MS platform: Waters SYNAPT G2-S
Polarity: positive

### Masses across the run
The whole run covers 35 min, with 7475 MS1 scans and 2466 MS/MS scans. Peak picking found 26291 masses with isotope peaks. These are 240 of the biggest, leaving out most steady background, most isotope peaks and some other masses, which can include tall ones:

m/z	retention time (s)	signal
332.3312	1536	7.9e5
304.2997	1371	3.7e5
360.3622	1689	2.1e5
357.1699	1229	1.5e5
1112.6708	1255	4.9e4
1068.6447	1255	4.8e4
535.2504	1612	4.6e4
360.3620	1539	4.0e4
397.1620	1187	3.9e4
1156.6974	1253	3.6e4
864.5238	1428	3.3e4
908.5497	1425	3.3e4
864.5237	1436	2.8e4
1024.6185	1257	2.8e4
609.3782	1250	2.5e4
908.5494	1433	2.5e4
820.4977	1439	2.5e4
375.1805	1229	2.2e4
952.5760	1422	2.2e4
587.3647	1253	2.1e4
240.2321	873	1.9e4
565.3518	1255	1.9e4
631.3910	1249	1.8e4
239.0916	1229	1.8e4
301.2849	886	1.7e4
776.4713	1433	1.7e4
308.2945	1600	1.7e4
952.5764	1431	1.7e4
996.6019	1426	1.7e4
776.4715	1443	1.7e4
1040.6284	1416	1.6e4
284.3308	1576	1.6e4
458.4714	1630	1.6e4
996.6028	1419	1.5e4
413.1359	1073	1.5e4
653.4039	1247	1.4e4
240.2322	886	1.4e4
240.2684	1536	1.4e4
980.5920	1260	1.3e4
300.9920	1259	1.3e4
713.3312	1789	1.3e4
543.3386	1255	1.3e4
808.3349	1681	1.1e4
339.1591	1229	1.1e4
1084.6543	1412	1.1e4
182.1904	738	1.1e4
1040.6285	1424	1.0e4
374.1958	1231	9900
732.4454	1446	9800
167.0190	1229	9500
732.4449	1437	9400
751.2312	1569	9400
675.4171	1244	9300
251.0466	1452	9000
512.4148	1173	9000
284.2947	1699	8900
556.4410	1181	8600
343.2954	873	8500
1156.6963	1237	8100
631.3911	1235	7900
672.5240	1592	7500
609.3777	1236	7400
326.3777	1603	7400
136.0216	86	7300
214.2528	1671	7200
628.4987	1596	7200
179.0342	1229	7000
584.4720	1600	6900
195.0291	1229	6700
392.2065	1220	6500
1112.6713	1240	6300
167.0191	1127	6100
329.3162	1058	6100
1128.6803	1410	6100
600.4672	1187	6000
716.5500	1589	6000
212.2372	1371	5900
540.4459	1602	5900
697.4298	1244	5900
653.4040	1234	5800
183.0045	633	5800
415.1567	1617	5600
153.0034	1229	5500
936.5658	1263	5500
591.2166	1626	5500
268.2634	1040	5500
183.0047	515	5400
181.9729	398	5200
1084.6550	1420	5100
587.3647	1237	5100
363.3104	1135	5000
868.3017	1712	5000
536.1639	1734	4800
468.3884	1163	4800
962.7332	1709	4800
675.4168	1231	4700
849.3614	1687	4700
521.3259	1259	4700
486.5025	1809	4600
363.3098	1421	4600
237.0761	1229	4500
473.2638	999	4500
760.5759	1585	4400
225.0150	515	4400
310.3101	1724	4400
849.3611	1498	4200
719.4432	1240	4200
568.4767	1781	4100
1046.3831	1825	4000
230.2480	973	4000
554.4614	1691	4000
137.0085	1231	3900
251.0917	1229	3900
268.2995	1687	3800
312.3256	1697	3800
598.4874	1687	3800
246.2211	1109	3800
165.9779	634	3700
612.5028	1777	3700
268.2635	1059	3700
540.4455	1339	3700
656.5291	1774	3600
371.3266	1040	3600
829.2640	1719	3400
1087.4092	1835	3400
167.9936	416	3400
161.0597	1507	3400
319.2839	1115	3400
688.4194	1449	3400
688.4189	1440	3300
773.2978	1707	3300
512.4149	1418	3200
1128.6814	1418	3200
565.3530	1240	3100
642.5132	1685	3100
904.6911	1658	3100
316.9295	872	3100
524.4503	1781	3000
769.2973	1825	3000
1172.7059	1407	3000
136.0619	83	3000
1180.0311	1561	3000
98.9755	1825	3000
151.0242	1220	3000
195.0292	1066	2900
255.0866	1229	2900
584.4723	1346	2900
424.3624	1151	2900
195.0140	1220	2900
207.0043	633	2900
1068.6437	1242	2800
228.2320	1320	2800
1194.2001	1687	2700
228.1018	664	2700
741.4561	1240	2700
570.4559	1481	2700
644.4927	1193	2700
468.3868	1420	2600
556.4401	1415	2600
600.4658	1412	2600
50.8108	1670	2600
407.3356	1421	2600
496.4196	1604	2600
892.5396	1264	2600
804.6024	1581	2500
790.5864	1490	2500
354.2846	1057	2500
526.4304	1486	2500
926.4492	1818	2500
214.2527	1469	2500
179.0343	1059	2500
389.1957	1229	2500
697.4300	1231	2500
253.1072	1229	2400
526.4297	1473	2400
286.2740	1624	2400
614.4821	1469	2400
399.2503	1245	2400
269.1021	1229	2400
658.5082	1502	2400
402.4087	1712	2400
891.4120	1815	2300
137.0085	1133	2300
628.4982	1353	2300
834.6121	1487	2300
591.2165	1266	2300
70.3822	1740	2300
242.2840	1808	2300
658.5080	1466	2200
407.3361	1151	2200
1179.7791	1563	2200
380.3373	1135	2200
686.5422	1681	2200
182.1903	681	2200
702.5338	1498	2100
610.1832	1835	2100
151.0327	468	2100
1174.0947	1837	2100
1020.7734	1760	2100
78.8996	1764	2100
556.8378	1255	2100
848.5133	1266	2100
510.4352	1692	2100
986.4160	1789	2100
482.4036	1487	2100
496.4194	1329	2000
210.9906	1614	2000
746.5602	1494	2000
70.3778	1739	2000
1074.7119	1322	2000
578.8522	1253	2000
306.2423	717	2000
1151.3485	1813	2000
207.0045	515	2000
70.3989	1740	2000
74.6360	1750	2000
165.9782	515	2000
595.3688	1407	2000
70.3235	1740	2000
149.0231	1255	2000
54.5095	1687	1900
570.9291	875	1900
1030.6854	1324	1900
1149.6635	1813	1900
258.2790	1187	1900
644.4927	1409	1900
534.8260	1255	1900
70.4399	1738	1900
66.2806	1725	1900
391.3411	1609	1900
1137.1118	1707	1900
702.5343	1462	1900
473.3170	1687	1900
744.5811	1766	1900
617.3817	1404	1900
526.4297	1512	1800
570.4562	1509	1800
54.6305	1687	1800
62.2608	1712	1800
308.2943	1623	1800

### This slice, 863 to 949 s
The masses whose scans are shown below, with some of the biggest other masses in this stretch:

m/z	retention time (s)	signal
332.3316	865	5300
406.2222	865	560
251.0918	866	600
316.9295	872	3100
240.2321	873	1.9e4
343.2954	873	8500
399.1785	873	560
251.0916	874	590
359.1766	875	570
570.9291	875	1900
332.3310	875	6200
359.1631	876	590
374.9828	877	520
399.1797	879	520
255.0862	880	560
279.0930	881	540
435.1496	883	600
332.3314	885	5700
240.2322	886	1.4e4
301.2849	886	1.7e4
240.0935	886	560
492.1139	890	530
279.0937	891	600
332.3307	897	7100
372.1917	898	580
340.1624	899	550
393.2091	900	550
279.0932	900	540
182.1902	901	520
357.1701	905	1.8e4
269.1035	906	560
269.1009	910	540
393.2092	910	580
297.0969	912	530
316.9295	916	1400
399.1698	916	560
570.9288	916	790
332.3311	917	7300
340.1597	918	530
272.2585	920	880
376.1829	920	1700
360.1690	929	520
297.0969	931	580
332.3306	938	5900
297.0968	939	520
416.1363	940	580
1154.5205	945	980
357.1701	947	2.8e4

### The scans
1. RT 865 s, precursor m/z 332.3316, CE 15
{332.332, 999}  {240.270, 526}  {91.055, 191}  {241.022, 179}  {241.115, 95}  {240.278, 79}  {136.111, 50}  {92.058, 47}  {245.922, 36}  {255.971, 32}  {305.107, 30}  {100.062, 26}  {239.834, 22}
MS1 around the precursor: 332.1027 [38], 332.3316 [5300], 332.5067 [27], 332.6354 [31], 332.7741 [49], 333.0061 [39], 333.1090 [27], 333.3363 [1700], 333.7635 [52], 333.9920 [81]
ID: Tentatively Benzyl-dimethyl-tetradecylammonium, CCCCCCCCCCCCCC[N+](C)(C)Cc1ccccc1 or a related isomer (C23H42N, [M]+). This scan alone may not settle the call. Confidence 0.58.
Peak formulas, by exact mass: m/z 91.055 C7H7+; m/z 136.111 C9H14N+; m/z 240.270 C16H34N+ (C7H8 lost); m/z 332.332 C23H42N+ precursor

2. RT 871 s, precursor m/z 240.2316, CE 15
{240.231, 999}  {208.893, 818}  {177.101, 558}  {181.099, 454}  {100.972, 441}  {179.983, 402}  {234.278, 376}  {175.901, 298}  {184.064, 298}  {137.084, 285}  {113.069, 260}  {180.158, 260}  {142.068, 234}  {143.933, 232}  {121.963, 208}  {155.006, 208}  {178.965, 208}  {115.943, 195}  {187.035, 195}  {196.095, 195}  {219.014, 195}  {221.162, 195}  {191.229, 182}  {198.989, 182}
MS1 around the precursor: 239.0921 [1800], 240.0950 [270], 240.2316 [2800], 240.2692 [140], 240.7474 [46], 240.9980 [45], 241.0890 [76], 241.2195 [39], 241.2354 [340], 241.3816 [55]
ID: Best ion formula, uncertain: C15H30NO+. May be an in-source fragment. Much of the strong signal is not assigned to this ion.

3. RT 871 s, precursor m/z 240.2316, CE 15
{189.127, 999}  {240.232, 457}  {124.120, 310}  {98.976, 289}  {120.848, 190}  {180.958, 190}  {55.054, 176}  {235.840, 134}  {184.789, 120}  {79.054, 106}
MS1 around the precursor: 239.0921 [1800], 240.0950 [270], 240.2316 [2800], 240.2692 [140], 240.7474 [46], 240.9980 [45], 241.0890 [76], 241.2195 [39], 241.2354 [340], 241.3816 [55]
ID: Best ion formula, uncertain: C15H30NO+. May be an in-source fragment. Much of the strong signal is not assigned to this ion.

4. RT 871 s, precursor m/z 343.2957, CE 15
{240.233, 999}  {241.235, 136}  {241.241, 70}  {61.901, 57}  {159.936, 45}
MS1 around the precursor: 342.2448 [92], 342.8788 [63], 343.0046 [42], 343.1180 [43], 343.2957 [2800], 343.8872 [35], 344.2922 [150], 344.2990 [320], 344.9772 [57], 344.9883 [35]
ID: Best ion formula, uncertain: C19H39N2O3+. Confidence 0.90. Likely class: Carboxylic acids and derivatives.
Peak formulas, by exact mass: m/z 240.233 C15H30NO+

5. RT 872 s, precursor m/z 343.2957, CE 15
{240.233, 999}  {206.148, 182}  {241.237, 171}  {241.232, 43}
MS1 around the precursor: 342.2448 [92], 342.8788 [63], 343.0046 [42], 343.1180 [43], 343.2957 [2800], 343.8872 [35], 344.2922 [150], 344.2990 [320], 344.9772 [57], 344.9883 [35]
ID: Best ion formula, uncertain: C19H39N2O3+. Confidence 0.88. Likely class: Carboxylic acids and derivatives. This scan alone may not settle the call.
Peak formulas, by exact mass: m/z 240.233 C15H30NO+

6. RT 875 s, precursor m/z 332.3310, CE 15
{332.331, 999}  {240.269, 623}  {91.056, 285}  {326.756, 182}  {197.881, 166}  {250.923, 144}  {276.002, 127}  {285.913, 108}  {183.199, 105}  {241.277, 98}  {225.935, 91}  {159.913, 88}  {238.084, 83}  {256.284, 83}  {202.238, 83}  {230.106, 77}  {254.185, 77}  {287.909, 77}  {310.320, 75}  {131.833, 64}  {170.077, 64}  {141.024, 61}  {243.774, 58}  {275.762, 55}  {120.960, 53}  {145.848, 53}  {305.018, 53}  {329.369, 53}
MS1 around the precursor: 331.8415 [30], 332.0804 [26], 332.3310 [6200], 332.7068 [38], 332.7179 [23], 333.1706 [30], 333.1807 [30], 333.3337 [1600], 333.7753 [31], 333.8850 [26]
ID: Tentatively Benzyl-dimethyl-tetradecylammonium, CCCCCCCCCCCCCC[N+](C)(C)Cc1ccccc1 or a related isomer (C23H42N, [M]+).

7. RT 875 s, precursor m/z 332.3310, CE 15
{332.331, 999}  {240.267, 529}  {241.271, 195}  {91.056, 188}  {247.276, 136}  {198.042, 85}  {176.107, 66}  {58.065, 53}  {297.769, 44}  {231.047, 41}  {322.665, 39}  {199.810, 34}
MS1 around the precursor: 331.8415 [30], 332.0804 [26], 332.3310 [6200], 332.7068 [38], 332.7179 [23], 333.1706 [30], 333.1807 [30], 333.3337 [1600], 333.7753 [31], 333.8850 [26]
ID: Tentatively Benzyl-dimethyl-tetradecylammonium, CCCCCCCCCCCCCC[N+](C)(C)Cc1ccccc1 or a related isomer (C23H42N, [M]+). Confidence 0.53. Likely class: Benzene and substituted derivatives. This scan alone may not settle the call.
Peak formulas, by exact mass: m/z 58.065 C3H8N+; m/z 91.056 C7H7+; m/z 240.267 C16H34N+ (C7H8 lost); m/z 332.331 C23H42N+ precursor

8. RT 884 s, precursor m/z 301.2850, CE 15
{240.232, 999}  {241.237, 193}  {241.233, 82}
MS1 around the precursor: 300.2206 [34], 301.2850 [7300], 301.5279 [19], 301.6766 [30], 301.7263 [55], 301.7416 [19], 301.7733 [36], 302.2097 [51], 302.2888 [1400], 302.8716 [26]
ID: Formula candidates: C17H37N2O2+, score 0.56. If right, neutral C17H36N2O2, [M+H]+.

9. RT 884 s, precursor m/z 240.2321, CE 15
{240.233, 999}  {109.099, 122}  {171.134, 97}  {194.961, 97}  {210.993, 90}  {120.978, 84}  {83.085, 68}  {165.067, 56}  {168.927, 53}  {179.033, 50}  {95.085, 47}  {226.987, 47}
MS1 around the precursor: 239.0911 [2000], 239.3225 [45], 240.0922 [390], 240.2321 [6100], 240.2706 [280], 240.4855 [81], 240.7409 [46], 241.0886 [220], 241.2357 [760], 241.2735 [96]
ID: Best ion formula, uncertain: C15H30NO+. The call may need more than this one scan.

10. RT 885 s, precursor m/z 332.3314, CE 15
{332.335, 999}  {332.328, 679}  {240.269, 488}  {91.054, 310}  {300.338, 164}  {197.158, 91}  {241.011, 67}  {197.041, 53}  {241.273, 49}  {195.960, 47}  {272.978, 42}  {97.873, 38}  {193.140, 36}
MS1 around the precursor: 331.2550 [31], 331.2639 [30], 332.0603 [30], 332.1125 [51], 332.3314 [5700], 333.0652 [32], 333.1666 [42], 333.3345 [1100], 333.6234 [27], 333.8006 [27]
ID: Tentatively Benzyl-dimethyl-tetradecylammonium, CCCCCCCCCCCCCC[N+](C)(C)Cc1ccccc1 or a related isomer (C23H42N, [M]+). Confidence 0.53. Likely class: Benzene and substituted derivatives. This scan alone may not settle the call.
Peak formulas, by exact mass: m/z 91.054 C7H7+; m/z 240.269 C16H34N+ (C7H8 lost); m/z 332.328 C23H42N+ precursor

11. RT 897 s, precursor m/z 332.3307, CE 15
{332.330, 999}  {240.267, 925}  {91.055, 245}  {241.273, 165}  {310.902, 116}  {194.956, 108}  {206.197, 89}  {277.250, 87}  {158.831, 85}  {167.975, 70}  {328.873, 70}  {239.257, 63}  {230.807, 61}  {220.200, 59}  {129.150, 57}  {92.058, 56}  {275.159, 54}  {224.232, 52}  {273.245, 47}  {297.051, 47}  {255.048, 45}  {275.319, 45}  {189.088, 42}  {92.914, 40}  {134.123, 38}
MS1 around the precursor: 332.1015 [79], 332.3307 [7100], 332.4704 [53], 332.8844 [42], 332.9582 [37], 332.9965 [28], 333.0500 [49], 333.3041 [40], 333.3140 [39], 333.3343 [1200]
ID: Tentatively Benzyl-dimethyl-tetradecylammonium, CCCCCCCCCCCCCC[N+](C)(C)Cc1ccccc1 or a related isomer (C23H42N, [M]+). Confidence 0.62.
Peak formulas, by exact mass: m/z 91.055 C7H7+; m/z 240.267 C16H34N+ (C7H8 lost); m/z 332.330 C23H42N+ precursor

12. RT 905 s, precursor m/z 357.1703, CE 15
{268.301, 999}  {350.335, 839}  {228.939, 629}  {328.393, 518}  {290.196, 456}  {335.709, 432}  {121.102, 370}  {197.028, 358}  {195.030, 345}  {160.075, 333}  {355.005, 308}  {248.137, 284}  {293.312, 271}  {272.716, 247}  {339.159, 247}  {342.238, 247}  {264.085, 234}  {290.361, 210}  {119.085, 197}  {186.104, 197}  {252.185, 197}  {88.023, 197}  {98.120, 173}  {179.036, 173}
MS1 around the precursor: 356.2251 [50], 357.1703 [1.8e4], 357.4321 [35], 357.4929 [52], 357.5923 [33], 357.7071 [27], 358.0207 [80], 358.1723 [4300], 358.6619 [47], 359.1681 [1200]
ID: Precursor loses H2O to 339.159.

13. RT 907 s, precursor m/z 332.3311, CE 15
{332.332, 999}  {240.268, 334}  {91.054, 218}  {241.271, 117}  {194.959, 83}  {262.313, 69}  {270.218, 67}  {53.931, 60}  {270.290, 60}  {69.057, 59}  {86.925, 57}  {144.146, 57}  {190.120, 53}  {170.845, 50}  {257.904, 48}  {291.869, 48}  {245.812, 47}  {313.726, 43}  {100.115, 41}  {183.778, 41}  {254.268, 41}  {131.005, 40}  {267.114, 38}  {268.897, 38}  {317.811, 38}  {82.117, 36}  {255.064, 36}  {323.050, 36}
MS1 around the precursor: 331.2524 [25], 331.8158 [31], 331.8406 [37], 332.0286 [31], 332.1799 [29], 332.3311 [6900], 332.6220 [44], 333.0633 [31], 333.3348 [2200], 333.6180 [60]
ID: Tentatively Benzyl-dimethyl-tetradecylammonium, CCCCCCCCCCCCCC[N+](C)(C)Cc1ccccc1 or a related isomer (C23H42N, [M]+).

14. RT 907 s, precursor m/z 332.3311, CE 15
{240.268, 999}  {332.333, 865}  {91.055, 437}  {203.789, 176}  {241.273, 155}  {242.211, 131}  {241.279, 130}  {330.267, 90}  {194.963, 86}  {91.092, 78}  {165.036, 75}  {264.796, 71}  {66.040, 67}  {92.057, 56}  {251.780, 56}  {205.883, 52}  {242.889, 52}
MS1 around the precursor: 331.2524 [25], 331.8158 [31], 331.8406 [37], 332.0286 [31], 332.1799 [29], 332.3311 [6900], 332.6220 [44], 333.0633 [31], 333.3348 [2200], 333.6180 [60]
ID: Tentatively Benzyl-dimethyl-tetradecylammonium, CCCCCCCCCCCCCC[N+](C)(C)Cc1ccccc1 or a related isomer (C23H42N, [M]+). This scan alone may not settle the call. Confidence 0.52.
Peak formulas, by exact mass: m/z 91.055 C7H7+; m/z 240.268 C16H34N+ (C7H8 lost); m/z 332.333 C23H42N+ precursor

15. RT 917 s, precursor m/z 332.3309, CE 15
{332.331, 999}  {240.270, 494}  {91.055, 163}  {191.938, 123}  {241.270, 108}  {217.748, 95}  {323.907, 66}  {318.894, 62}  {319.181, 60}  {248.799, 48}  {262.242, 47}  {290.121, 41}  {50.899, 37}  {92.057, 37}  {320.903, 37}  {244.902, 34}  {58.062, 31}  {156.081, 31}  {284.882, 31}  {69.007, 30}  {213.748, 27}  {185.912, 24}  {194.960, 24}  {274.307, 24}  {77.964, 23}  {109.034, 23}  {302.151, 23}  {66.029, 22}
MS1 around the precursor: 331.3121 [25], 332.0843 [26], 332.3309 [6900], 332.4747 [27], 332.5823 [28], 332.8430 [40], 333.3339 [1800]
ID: Tentatively Benzyl-dimethyl-tetradecylammonium, CCCCCCCCCCCCCC[N+](C)(C)Cc1ccccc1 or a related isomer (C23H42N, [M]+). Confidence 0.62.
Peak formulas, by exact mass: m/z 91.055 C7H7+; m/z 240.270 C16H34N+ (C7H8 lost); m/z 332.331 C23H42N+ precursor

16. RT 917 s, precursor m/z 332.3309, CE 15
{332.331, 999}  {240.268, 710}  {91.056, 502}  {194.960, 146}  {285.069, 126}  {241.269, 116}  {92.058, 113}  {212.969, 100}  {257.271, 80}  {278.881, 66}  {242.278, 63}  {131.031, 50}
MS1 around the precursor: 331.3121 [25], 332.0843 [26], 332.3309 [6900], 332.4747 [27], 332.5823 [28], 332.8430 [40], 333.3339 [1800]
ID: Ion formula C23H42N+; adduct and structure open. This scan alone may not settle the call.

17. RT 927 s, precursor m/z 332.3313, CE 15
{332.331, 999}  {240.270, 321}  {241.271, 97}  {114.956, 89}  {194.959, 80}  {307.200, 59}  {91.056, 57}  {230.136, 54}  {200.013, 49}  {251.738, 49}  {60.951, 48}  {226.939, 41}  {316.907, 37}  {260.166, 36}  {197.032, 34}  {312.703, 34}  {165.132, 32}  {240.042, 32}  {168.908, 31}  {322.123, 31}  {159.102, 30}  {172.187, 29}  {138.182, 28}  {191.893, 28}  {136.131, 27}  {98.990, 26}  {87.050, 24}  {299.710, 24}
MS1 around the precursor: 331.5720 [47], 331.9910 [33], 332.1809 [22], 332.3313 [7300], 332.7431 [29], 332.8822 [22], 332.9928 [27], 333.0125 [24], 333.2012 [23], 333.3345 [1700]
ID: Tentatively Benzyl-dimethyl-tetradecylammonium, CCCCCCCCCCCCCC[N+](C)(C)Cc1ccccc1 or a related isomer (C23H42N, [M]+).

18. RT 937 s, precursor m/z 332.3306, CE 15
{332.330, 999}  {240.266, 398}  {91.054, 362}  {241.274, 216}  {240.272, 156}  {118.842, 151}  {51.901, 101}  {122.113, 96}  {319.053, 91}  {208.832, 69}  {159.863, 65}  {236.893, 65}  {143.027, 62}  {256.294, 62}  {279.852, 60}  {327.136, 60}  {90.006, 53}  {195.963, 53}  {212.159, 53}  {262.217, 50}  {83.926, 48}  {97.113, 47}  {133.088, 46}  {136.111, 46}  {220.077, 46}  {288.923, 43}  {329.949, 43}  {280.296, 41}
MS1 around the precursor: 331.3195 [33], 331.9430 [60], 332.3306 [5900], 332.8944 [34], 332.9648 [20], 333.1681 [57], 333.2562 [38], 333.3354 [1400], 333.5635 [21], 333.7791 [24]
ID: Tentatively Benzyl-dimethyl-tetradecylammonium, CCCCCCCCCCCCCC[N+](C)(C)Cc1ccccc1 or a related isomer (C23H42N, [M]+).

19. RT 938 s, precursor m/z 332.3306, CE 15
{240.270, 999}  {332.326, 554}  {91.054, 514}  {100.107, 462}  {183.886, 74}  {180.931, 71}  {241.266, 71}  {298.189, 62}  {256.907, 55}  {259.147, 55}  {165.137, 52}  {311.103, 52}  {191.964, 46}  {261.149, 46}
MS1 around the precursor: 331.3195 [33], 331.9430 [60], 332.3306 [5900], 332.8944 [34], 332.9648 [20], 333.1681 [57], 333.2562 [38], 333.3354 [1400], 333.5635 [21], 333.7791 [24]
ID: Tentatively Benzyl-dimethyl-tetradecylammonium, CCCCCCCCCCCCCC[N+](C)(C)Cc1ccccc1 or a related isomer (C23H42N, [M]+). This scan alone may not settle the call. Confidence 0.52.
Peak formulas, by exact mass: m/z 91.054 C7H7+; m/z 240.270 C16H34N+ (C7H8 lost); m/z 332.326 C23H42N+ precursor

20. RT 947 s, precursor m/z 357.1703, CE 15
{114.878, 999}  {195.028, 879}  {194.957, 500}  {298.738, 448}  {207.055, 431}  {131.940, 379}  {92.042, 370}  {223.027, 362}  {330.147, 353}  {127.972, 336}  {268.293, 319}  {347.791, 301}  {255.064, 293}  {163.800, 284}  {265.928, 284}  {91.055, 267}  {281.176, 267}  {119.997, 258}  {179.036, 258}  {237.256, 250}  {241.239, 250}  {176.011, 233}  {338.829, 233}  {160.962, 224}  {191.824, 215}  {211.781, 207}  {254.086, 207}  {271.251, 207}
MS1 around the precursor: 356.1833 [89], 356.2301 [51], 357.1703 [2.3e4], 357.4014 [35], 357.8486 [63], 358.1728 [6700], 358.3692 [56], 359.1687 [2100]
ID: No annotation.

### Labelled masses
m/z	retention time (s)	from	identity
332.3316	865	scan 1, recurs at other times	tentatively Benzyl-dimethyl-tetradecylammonium or an isomer, C23H42N [M]+, usually a lab contaminant (perhaps background, or a peak's tail)
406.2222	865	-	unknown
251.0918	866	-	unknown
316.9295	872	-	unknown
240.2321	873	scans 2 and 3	tentatively C15H30NO+ (the spectrum may be mixed)
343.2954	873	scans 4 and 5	tentatively C19H39N2O3+
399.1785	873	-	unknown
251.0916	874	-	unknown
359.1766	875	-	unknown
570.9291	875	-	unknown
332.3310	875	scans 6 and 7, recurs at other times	tentatively Benzyl-dimethyl-tetradecylammonium or an isomer, C23H42N [M]+, usually a lab contaminant (perhaps background, or a peak's tail)
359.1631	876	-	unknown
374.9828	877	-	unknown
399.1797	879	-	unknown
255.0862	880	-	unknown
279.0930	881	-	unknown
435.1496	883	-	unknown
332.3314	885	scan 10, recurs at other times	tentatively Benzyl-dimethyl-tetradecylammonium or an isomer, C23H42N [M]+, usually a lab contaminant (perhaps background, or a peak's tail)
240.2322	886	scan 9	tentatively C15H30NO+
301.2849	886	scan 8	unknown
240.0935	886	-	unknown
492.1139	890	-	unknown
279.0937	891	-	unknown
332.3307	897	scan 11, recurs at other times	tentatively Benzyl-dimethyl-tetradecylammonium or an isomer, C23H42N [M]+, usually a lab contaminant (perhaps background, or a peak's tail)
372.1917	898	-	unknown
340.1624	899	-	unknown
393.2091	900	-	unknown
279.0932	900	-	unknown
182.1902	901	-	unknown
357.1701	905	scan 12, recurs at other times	unknown (perhaps background, or a peak's tail)
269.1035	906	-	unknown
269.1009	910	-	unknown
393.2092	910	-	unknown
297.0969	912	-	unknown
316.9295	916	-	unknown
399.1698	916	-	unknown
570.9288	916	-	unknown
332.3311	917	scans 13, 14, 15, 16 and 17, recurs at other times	tentatively Benzyl-dimethyl-tetradecylammonium or an isomer, C23H42N [M]+, usually a lab contaminant (perhaps background, or a peak's tail)
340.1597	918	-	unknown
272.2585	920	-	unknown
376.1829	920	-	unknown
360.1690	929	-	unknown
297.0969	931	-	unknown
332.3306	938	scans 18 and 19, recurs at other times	tentatively Benzyl-dimethyl-tetradecylammonium or an isomer, C23H42N [M]+, usually a lab contaminant (perhaps background, or a peak's tail)
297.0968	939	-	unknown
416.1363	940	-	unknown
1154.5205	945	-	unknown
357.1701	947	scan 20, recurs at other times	unknown (perhaps background, or a peak's tail)